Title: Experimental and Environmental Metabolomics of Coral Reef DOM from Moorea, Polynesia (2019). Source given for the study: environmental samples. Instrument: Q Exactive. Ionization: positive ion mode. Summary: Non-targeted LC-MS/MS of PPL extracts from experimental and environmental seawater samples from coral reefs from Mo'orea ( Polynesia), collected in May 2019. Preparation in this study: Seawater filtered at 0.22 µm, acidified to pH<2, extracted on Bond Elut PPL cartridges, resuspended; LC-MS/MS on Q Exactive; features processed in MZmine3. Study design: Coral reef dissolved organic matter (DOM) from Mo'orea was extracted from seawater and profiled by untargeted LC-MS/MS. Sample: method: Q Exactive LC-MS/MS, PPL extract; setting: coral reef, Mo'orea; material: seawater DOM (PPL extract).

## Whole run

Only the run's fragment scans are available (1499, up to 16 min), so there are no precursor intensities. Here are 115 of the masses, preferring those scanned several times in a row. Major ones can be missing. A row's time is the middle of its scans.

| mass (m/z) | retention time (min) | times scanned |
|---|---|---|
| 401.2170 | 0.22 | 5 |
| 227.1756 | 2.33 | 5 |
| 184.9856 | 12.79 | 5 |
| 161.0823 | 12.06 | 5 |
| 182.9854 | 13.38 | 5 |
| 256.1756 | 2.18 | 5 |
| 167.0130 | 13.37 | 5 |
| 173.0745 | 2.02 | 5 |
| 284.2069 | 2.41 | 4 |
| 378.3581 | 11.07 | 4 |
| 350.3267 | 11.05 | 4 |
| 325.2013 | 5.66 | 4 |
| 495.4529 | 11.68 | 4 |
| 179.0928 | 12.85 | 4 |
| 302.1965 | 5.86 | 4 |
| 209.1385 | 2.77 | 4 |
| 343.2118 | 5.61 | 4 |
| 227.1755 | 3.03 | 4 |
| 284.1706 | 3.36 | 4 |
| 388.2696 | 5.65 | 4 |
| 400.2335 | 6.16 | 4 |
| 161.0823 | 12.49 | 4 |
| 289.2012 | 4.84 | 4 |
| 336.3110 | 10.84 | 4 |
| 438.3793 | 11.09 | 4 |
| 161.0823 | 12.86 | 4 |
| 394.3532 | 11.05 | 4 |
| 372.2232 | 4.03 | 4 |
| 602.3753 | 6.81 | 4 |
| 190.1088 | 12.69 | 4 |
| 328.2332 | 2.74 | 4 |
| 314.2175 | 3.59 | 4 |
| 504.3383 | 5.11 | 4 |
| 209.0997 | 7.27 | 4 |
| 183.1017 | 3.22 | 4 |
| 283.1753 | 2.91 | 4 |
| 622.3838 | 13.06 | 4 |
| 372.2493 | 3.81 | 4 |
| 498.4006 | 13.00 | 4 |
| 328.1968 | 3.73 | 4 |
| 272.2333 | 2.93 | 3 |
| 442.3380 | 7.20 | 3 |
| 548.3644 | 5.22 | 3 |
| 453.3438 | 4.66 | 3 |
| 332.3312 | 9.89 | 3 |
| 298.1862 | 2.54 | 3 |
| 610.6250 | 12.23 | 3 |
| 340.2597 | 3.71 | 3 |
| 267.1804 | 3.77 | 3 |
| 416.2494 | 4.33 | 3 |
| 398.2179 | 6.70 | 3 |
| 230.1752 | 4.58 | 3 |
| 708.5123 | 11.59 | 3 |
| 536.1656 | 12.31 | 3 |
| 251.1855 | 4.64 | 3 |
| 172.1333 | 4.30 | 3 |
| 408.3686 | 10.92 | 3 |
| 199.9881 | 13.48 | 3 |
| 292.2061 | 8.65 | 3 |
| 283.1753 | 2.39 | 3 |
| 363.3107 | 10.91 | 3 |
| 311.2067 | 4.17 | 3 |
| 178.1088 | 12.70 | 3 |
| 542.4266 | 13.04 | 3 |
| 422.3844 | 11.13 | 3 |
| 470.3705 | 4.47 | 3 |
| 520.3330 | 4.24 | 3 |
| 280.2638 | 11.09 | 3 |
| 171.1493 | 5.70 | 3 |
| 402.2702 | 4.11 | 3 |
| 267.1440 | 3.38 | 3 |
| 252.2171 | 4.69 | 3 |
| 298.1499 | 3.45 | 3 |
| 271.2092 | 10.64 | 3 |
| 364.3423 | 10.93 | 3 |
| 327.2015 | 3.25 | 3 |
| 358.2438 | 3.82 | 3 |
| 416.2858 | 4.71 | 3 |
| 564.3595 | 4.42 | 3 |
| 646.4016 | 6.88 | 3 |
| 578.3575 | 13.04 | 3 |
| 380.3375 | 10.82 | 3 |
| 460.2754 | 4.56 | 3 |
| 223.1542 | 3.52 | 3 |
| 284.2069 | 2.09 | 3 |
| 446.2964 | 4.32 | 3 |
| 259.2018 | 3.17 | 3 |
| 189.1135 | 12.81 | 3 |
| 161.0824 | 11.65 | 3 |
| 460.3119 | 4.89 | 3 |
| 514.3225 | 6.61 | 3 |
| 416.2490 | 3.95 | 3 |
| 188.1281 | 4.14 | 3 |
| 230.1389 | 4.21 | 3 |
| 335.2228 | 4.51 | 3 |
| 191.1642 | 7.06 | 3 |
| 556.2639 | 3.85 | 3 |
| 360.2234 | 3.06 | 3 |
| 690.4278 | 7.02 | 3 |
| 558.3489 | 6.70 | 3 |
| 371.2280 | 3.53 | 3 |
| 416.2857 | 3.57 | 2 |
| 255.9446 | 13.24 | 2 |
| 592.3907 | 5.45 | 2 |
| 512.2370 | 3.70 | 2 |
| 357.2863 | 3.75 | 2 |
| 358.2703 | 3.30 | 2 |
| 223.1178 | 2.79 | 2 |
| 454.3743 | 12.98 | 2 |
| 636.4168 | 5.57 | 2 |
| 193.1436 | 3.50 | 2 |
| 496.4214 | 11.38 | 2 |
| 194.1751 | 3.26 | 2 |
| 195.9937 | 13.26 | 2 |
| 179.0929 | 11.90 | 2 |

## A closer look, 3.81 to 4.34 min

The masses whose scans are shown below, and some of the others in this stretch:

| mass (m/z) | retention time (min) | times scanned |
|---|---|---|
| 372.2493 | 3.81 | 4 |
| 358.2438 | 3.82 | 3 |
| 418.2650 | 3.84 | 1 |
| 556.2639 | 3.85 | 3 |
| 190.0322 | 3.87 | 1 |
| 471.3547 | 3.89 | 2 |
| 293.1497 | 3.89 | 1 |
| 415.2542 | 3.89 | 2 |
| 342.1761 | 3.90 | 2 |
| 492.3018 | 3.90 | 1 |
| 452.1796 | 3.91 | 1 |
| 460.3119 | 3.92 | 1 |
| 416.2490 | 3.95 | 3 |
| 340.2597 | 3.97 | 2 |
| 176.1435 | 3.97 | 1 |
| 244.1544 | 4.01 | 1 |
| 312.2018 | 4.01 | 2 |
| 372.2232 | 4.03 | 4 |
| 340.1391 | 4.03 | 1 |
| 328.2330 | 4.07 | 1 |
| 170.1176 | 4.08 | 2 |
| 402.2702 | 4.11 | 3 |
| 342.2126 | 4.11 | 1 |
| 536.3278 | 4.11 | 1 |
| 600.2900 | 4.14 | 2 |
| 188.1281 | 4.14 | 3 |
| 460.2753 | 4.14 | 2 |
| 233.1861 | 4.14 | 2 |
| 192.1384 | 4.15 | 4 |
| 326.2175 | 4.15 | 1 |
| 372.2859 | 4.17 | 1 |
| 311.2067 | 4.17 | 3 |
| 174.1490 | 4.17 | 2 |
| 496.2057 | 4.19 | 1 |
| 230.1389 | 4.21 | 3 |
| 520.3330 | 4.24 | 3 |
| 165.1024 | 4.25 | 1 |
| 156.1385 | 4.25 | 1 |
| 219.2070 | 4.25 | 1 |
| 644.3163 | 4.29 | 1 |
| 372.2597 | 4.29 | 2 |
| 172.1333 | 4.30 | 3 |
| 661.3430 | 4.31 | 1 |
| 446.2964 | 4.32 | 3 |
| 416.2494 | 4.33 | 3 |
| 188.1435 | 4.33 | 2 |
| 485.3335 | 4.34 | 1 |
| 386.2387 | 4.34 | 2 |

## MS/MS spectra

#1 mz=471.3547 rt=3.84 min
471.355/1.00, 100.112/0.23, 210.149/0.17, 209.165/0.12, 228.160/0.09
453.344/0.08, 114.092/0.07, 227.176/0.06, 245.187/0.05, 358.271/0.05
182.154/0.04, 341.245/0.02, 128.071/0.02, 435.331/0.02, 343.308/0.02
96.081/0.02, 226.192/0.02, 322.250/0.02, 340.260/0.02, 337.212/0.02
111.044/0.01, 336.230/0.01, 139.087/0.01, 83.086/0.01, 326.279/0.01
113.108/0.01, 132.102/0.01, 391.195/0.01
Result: Ion C24H47N4O5+, likely [M+H]+ of C24H46N4O5; structure open.
Peak formulas, by exact mass: 471.355 C24H47N4O5+ (precursor); 453.344 C24H45N4O4+ loss of H2O; 340.260 C18H34N3O3+; 322.250 C18H32N3O2+; 245.187 C12H25N2O3+; 228.160 C12H22NO3+; 227.176 C12H23N2O2+; 226.192 C12H24N3O+; 210.149 C12H20NO2+; 209.165 C12H21N2O+; 182.154 C11H20NO+; 139.087 C7H11N2O+; 128.071 C6H10NO2+; 114.092 C6H12NO+; 111.044 C6H7O2+; 100.112 C6H14N+; 96.081 C6H10N+; 83.086 C6H11+

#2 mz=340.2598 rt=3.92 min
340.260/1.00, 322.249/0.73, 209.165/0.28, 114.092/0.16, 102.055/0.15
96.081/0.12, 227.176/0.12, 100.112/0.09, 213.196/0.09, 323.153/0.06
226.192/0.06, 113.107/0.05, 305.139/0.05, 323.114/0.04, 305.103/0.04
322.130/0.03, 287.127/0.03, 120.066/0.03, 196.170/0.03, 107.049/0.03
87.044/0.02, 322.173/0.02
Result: Composition C18H34N3O3+; not identified further. Likely class: Lactams.
Peak formulas, by exact mass: 340.260 C18H34N3O3+ (precursor); 322.249 C18H32N3O2+ loss of H2O; 227.176 C12H23N2O2+; 226.192 C12H24N3O+; 213.196 C12H25N2O+; 209.165 C12H21N2O+; 196.170 C12H22NO+; 120.066 C4H10NO3+; 114.092 C6H12NO+; 113.107 C6H13N2+; 102.055 C4H8NO2+; 100.112 C6H14N+; 96.081 C6H10N+

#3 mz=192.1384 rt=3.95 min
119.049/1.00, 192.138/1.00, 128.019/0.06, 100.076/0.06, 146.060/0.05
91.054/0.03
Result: Composition C12H18NO+; not identified further.
Peak formulas, by exact mass: 192.138 C12H18NO+ (precursor); 119.049 C8H7O+ loss of C4H11N; 100.076 C5H10NO+ loss of C7H8

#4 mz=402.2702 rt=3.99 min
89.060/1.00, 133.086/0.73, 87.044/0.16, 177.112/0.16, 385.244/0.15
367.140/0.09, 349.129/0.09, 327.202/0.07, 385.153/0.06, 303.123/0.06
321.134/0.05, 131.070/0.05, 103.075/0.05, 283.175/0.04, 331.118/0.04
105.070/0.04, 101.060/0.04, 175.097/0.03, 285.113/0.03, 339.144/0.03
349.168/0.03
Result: Ion C17H40NO9+, likely [M+NH4]+ of C17H36O9; structure open.
Peak formulas, by exact mass: 385.244 C17H37O9+ loss of NH3; 327.202 C14H31O8+ loss of C3H9NO; 283.175 C12H27O7+; 177.112 C8H17O4+; 133.086 C6H13O3+; 131.070 C6H11O3+; 103.075 C5H11O2+; 89.060 C4H9O2+; 87.044 C4H7O2+

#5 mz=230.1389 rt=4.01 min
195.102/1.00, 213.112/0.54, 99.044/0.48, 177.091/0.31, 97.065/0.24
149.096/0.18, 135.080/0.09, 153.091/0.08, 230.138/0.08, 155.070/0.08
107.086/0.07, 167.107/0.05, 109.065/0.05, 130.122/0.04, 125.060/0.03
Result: Composition C11H20NO4+; not identified further. Likely class: Lactones.
Peak formulas, by exact mass: 230.138 C11H20NO4+ (precursor); 213.112 C11H17O4+ loss of NH3; 195.102 C11H15O3+ loss of H2O + NH3; 177.091 C11H13O2+ loss of 2 H2O + NH3; 167.107 C10H15O2+ loss of CH5NO2; 155.070 C8H11O3+ loss of C3H9NO; 153.091 C9H13O2+ loss of C2H7NO2; 149.096 C10H13O+; 135.080 C9H11O+; 109.065 C7H9O+; 107.086 C8H11+; 99.044 C5H7O2+; 97.065 C6H9O+

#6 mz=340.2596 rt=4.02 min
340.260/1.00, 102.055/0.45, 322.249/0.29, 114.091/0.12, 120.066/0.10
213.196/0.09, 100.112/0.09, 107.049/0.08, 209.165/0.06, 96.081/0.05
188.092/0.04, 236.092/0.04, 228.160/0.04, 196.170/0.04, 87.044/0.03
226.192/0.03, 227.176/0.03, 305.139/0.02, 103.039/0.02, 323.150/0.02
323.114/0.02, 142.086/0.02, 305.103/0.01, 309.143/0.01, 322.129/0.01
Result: Ion formula probably C18H34N3O3+.
Peak formulas, by exact mass: 340.260 C18H34N3O3+ (precursor); 322.249 C18H32N3O2+ loss of H2O; 228.160 C12H22NO3+; 227.176 C12H23N2O2+; 226.192 C12H24N3O+; 213.196 C12H25N2O+; 209.165 C12H21N2O+; 196.170 C12H22NO+; 120.066 C4H10NO3+; 114.091 C6H12NO+; 107.049 C7H7O+; 103.039 C4H7O3+; 102.055 C4H8NO2+; 100.112 C6H14N+; 96.081 C6H10N+; 87.044 C4H7O2+

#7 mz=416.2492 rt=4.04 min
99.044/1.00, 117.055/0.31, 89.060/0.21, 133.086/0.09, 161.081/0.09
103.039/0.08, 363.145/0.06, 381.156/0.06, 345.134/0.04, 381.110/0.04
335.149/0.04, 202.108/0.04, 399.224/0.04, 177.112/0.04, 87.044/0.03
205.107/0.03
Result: Ion C17H38NO10+, likely [M+NH4]+ of C17H34O10; structure open.
Peak formulas, by exact mass: 161.081 C7H13O4+; 133.086 C6H13O3+; 117.055 C5H9O3+; 103.039 C4H7O3+; 99.044 C5H7O2+; 89.060 C4H9O2+

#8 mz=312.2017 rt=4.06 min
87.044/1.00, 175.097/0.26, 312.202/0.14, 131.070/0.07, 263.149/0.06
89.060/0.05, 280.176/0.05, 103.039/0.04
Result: Ion C13H30NO7+, likely [M+NH4]+ of C13H26O7; structure open.
Peak formulas, by exact mass: 312.202 C13H30NO7+ (precursor); 280.176 C12H26NO6+ loss of CH4O; 263.149 C12H23O6+; 131.070 C6H11O3+; 89.060 C4H9O2+; 87.044 C4H7O2+
Possible structures for C13H26O7 [M+NH4]+ (probability): 18% COCCOCCOCCOCCOCCOC(C)=O; 7% 2-methoxy-1,4,7,10,13,16-hexaoxacyclooctadecane, COC1COCCOCCOCCOCCOCCO1; 3% COCCOCCOCCOCCOCCOCC=O; 72% none of these

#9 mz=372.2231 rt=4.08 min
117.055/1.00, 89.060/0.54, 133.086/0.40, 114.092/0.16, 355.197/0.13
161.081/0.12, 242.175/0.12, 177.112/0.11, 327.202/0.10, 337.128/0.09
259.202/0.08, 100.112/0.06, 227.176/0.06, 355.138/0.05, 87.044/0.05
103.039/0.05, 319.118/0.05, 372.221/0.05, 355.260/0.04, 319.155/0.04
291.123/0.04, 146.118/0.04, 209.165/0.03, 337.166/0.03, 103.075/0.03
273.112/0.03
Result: Composition C15H34NO9+; not identified further.
Peak formulas, by exact mass: 372.221 C15H34NO9+ (precursor); 355.197 C15H31O9+ loss of NH3; 327.202 C14H31O8+ loss of CH3NO; 242.175 C13H24NO3+; 177.112 C8H17O4+; 161.081 C7H13O4+; 133.086 C6H13O3+; 117.055 C5H9O3+; 103.039 C4H7O3+; 89.060 C4H9O2+; 87.044 C4H7O2+

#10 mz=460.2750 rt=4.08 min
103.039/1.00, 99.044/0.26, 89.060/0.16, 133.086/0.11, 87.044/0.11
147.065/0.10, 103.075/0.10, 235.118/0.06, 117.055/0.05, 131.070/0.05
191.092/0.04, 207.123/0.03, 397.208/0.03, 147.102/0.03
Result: Ion C19H42NO11+, likely [M+NH4]+ of C19H38O11; structure open. Likely class: Carboxylic acids and derivatives.
Peak formulas, by exact mass: 235.118 C10H19O6+; 191.092 C8H15O5+; 147.065 C6H11O4+; 133.086 C6H13O3+; 131.070 C6H11O3+; 117.055 C5H9O3+; 103.075 C5H11O2+; 103.039 C4H7O3+; 99.044 C5H7O2+; 89.060 C4H9O2+; 87.044 C4H7O2+
Possible structures for C19H38O11 [M+NH4]+ (probability): 9% O=C(O)CCOCCOCCOCCOCCOCCOCCOCCOCCO; 4% COC(=O)COCCOCCOCCOCCOCCOCCOCCOCCO; 87% none of these

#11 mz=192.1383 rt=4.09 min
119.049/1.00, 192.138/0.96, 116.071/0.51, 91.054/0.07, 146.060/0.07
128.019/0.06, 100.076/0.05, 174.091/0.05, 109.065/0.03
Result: Composition C12H18NO+; not identified further.
Peak formulas, by exact mass: 192.138 C12H18NO+ (precursor); 119.049 C8H7O+ loss of C4H11N; 100.076 C5H10NO+ loss of C7H8; 91.054 C7H7+

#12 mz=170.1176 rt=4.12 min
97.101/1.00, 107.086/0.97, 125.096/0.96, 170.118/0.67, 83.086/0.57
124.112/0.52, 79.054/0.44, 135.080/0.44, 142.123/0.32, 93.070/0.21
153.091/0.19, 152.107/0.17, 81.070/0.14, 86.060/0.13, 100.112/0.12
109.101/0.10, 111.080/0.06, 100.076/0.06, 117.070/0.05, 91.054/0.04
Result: Composition C9H16NO2+; not identified further.
Peak formulas, by exact mass: 170.118 C9H16NO2+ (precursor); 153.091 C9H13O2+ loss of NH3; 152.107 C9H14NO+ loss of H2O; 142.123 C8H16NO+ loss of CO; 135.080 C9H11O+ loss of H2O + NH3; 125.096 C8H13O+ loss of CH3NO; 124.112 C8H14N+ loss of CH2O2; 117.070 C9H9+ loss of 2 H2O + NH3; 111.080 C7H11O+ loss of C2H5NO; 109.101 C8H13+ loss of CH3NO2; 107.086 C8H11+ loss of CH5NO2; 100.112 C6H14N+ loss of C3H2O2; 100.076 C5H10NO+ loss of C4H6O; 97.101 C7H13+ loss of C2H3NO2; 93.070 C7H9+ loss of C2H7NO2; 91.054 C7H7+; 86.060 C4H8NO+ loss of C5H8O; 83.086 C6H11+ loss of C3H5NO2; 81.070 C6H9+ loss of C3H7NO2; 79.054 C6H7+ loss of C3H9NO2

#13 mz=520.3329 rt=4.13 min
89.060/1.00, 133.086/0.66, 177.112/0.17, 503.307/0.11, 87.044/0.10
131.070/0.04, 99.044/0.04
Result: Neutral formula C22H46O12 ([M+NH4]+); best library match undecaethylene glycol, SMILES OCCOCCOCCOCCOCCOCCOCCOCCOCCOCCOCCO.
Peak formulas, by exact mass: 503.307 C22H47O12+ loss of NH3; 177.112 C8H17O4+ (piece *CCOCCOCCOCCO); 133.086 C6H13O3+ (piece *CCOCCOCCO); 131.070 C6H11O3+; 89.060 C4H9O2+ (piece *CCOCCO); 87.044 C4H7O2+

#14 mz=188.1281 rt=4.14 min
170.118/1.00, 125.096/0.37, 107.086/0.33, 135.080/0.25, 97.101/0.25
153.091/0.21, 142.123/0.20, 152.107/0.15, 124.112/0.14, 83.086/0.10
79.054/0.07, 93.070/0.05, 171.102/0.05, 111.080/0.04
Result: Ion C9H18NO3+, likely [M+H]+ of C9H17NO3; structure open. Likely class: Fatty Acyls.
Peak formulas, by exact mass: 171.102 C9H15O3+ loss of NH3; 170.118 C9H16NO2+ loss of H2O; 153.091 C9H13O2+ loss of H2O + NH3; 152.107 C9H14NO+ loss of 2 H2O; 142.123 C8H16NO+ loss of CH2O2; 135.080 C9H11O+ loss of 2 H2O + NH3; 125.096 C8H13O+ loss of CH5NO2; 124.112 C8H14N+ loss of CH2O2 + H2O; 107.086 C8H11+; 97.101 C7H13+ loss of C2H5NO3; 93.070 C7H9+; 83.086 C6H11+; 79.054 C6H7+
Possible structures for C9H17NO3 [M+H]+ (probability): 33% 9-amino-9-oxononanoic acid, NC(=O)CCCCCCCC(=O)O; 7% 8-amino-7-oxononanoic acid, CC(N)C(=O)CCCCCC(=O)O; 5% 8-amino-2-methyl-8-oxooctanoic acid, CC(CCCCCC(N)=O)C(=O)O; 55% none of these

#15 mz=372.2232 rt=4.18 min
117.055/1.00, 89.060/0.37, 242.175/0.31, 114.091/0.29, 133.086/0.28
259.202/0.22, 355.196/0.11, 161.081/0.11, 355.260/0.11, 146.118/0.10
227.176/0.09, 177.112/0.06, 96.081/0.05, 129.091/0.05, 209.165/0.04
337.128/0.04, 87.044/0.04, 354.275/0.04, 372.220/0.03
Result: Composition C15H34NO9+; not identified further.
Peak formulas, by exact mass: 372.220 C15H34NO9+ (precursor); 355.196 C15H31O9+ loss of NH3; 242.175 C13H24NO3+; 177.112 C8H17O4+; 161.081 C7H13O4+; 133.086 C6H13O3+; 129.091 C7H13O2+; 117.055 C5H9O3+; 89.060 C4H9O2+

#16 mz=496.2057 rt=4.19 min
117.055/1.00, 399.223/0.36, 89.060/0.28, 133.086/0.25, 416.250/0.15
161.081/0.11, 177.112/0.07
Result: Losses from the precursor: SO3 to 416.250. Small ions: 161.081 C7H13O4+, 133.086 C6H13O3+, 117.055 C5H9O3+, 89.060 C4H9O2+. Possible markers: 133.086 (polyethylene glycol unit), 89.060 (polyethylene glycol unit). Candidate ion formulas, none certain: C17H38NO13S+ 0.11. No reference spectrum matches.

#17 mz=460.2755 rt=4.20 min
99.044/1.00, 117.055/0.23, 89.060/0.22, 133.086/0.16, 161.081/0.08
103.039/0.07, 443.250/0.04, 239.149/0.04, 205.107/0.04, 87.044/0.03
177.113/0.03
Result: Ion C19H42NO11+, likely [M+NH4]+ of C19H38O11; structure open.
Peak formulas, by exact mass: 443.250 C19H39O11+ loss of NH3; 161.081 C7H13O4+; 133.086 C6H13O3+; 117.055 C5H9O3+; 103.039 C4H7O3+; 99.044 C5H7O2+; 89.060 C4H9O2+
Possible structures for C19H38O11 [M+NH4]+ (probability): 20% O=C(O)CCOCCOCCOCCOCCOCCOCCOCCOCCO; 15% O=C(CCOCCOCCOCCOCCO)OCCOCCOCCOCCO (in silico); 65% none of these

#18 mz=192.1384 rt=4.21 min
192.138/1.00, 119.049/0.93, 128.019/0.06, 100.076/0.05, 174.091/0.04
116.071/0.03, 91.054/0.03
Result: Composition C12H18NO+; not identified further.
Peak formulas, by exact mass: 192.138 C12H18NO+ (precursor); 119.049 C8H7O+ loss of C4H11N; 100.076 C5H10NO+ loss of C7H8

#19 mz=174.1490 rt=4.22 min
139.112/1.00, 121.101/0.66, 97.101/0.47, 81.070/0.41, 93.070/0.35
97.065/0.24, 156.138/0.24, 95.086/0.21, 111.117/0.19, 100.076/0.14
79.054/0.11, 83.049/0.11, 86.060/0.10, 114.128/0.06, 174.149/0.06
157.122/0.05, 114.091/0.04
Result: Composition C9H20NO2+; not identified further.
Peak formulas, by exact mass: 174.149 C9H20NO2+ (precursor); 157.122 C9H17O2+ loss of NH3; 156.138 C9H18NO+ loss of H2O; 139.112 C9H15O+ loss of H2O + NH3; 121.101 C9H13+ loss of 2 H2O + NH3; 114.128 C7H16N+ loss of C2H4O2; 111.117 C8H15+ loss of CH5NO2; 100.076 C5H10NO+ loss of C4H10O; 97.101 C7H13+ loss of C2H7NO2; 97.065 C6H9O+; 95.086 C7H11+; 93.070 C7H9+; 86.060 C4H8NO+ loss of C5H12O; 83.049 C5H7O+; 81.070 C6H9+; 79.054 C6H7+

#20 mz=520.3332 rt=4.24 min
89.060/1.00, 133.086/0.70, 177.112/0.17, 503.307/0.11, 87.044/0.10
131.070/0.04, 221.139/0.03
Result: undecaethylene glycol, C22H46O12, [M+NH4]+, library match (level 2). SMILES OCCOCCOCCOCCOCCOCCOCCOCCOCCOCCOCCO.
Peak formulas, by exact mass: 503.307 C22H47O12+ loss of NH3; 221.139 C10H21O5+ (piece *CCOCCOCCOCCOCCO); 177.112 C8H17O4+ (piece *CCOCCOCCOCCO); 133.086 C6H13O3+ (piece *CCOCCOCCO); 131.070 C6H11O3+; 89.060 C4H9O2+ (piece *CCOCCO); 87.044 C4H7O2+

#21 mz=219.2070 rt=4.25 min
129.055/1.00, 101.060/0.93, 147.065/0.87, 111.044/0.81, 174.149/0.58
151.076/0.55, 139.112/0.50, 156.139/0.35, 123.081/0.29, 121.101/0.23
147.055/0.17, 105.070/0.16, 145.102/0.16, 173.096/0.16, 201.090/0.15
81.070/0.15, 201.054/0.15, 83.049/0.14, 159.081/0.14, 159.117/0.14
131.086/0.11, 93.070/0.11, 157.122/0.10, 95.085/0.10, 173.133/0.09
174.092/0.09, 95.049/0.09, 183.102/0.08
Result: Ion formula probably C11H27N2O2+. A better scan would help confirm this.

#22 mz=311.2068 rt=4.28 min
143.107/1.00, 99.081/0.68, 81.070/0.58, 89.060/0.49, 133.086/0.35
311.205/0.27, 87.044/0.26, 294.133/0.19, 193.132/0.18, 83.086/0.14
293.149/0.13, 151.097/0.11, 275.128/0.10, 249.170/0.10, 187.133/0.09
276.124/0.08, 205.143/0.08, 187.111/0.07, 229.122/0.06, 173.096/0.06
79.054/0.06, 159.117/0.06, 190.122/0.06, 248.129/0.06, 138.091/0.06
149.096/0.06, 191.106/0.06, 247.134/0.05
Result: Ion C14H31O7+, likely [M+H]+ of C14H30O7; structure open.
Peak formulas, by exact mass: 311.205 C14H31O7+ (precursor); 249.170 C12H25O5+ loss of C2H6O2; 205.143 C10H21O4+; 159.117 C12H15+; 151.097 C6H15O4+; 149.096 C10H13O+; 143.107 C8H15O2+; 133.086 C6H13O3+; 99.081 C6H11O+; 89.060 C4H9O2+; 87.044 C4H7O2+; 83.086 C6H11+; 81.070 C6H9+; 79.054 C6H7+

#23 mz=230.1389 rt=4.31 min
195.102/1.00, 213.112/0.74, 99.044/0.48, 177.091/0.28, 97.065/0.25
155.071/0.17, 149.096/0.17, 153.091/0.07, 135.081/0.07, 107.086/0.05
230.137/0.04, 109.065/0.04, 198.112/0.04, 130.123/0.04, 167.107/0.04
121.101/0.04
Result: Composition C11H20NO4+; not identified further.
Peak formulas, by exact mass: 230.137 C11H20NO4+ (precursor); 213.112 C11H17O4+ loss of NH3; 198.112 C10H16NO3+ loss of CH4O; 195.102 C11H15O3+ loss of H2O + NH3; 177.091 C11H13O2+ loss of 2 H2O + NH3; 155.071 C8H11O3+ loss of C3H9NO; 153.091 C9H13O2+ loss of C2H7NO2; 149.096 C10H13O+; 135.081 C9H11O+; 109.065 C7H9O+; 107.086 C8H11+; 99.044 C5H7O2+; 97.065 C6H9O+

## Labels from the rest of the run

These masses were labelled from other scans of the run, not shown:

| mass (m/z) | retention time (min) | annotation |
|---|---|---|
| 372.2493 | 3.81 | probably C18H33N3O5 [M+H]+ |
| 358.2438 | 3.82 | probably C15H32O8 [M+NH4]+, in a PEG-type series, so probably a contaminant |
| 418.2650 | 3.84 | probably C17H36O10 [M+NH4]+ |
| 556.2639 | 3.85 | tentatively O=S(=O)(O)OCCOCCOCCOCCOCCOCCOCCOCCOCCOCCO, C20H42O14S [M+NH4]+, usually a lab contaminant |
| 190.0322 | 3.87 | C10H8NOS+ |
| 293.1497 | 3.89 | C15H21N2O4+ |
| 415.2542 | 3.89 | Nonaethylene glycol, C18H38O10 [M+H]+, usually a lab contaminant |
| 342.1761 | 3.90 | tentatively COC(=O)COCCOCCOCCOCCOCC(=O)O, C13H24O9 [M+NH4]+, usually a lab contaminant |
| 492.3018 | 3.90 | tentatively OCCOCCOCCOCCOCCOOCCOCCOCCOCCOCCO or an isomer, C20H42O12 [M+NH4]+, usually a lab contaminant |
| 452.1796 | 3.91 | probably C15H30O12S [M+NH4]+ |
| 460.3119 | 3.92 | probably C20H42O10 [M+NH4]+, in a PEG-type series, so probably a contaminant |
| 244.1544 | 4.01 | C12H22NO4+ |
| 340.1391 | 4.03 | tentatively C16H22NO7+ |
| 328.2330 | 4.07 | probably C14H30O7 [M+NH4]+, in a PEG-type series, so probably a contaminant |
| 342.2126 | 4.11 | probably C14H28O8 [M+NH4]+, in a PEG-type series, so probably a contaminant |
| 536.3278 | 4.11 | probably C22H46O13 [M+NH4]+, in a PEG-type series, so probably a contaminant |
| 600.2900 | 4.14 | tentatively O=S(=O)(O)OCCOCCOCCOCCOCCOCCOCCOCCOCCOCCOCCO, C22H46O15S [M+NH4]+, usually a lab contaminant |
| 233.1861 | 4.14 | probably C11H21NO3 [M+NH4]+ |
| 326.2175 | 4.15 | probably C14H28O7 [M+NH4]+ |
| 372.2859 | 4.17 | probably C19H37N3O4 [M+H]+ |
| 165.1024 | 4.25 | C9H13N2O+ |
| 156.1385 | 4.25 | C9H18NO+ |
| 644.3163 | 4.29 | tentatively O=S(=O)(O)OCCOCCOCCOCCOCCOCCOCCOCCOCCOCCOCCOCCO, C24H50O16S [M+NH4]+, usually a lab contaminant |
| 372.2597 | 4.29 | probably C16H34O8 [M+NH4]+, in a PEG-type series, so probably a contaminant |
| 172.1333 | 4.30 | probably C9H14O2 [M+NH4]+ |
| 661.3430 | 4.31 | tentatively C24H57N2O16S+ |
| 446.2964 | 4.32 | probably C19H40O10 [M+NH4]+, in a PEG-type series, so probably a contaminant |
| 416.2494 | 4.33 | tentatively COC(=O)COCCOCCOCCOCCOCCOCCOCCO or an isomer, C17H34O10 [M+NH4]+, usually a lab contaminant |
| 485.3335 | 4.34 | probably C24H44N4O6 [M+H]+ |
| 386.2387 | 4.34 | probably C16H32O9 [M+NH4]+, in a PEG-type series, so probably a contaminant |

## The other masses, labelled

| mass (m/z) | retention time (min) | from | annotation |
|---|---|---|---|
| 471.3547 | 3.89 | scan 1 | probably C24H46N4O5 [M+H]+ |
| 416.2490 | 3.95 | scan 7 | probably C17H34O10 [M+NH4]+, in a PEG-type series, so probably a contaminant |
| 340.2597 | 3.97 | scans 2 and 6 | C18H34N3O3+ |
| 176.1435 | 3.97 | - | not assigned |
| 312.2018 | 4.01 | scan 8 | probably C13H26O7 [M+NH4]+ |
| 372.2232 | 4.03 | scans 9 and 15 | C15H34NO9+, in a PEG-type series, so probably a contaminant |
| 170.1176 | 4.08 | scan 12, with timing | probably [M+H-H2O]+ of the molecule that gives 188.1281 (C9H17NO3) |
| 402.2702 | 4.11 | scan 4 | probably C17H36O9 [M+NH4]+, in a PEG-type series, so probably a contaminant |
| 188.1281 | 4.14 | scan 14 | probably C9H17NO3 [M+H]+ |
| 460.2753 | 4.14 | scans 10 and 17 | probably C19H38O11 [M+NH4]+, in a PEG-type series, so probably a contaminant |
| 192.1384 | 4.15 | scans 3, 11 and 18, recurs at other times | C12H18NO+ (perhaps background, or a peak's tail) |
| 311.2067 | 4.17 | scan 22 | probably C14H30O7 [M+H]+, in a PEG-type series, so probably a contaminant |
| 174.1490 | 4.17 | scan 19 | C9H20NO2+ |
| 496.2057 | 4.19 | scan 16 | not assigned |
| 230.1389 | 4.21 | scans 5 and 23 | C11H20NO4+ |
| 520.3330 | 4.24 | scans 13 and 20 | putatively undecaethylene glycol, C22H46O12 [M+NH4]+, usually a lab contaminant |
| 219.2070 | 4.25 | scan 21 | tentatively C11H27N2O2+ |
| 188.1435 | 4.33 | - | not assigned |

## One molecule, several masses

- At 4.14 min, 2 masses probably come from one molecule, C9H17NO3: 188.1281 [M+H]+ and 170.1176 [M+H-H2O]+.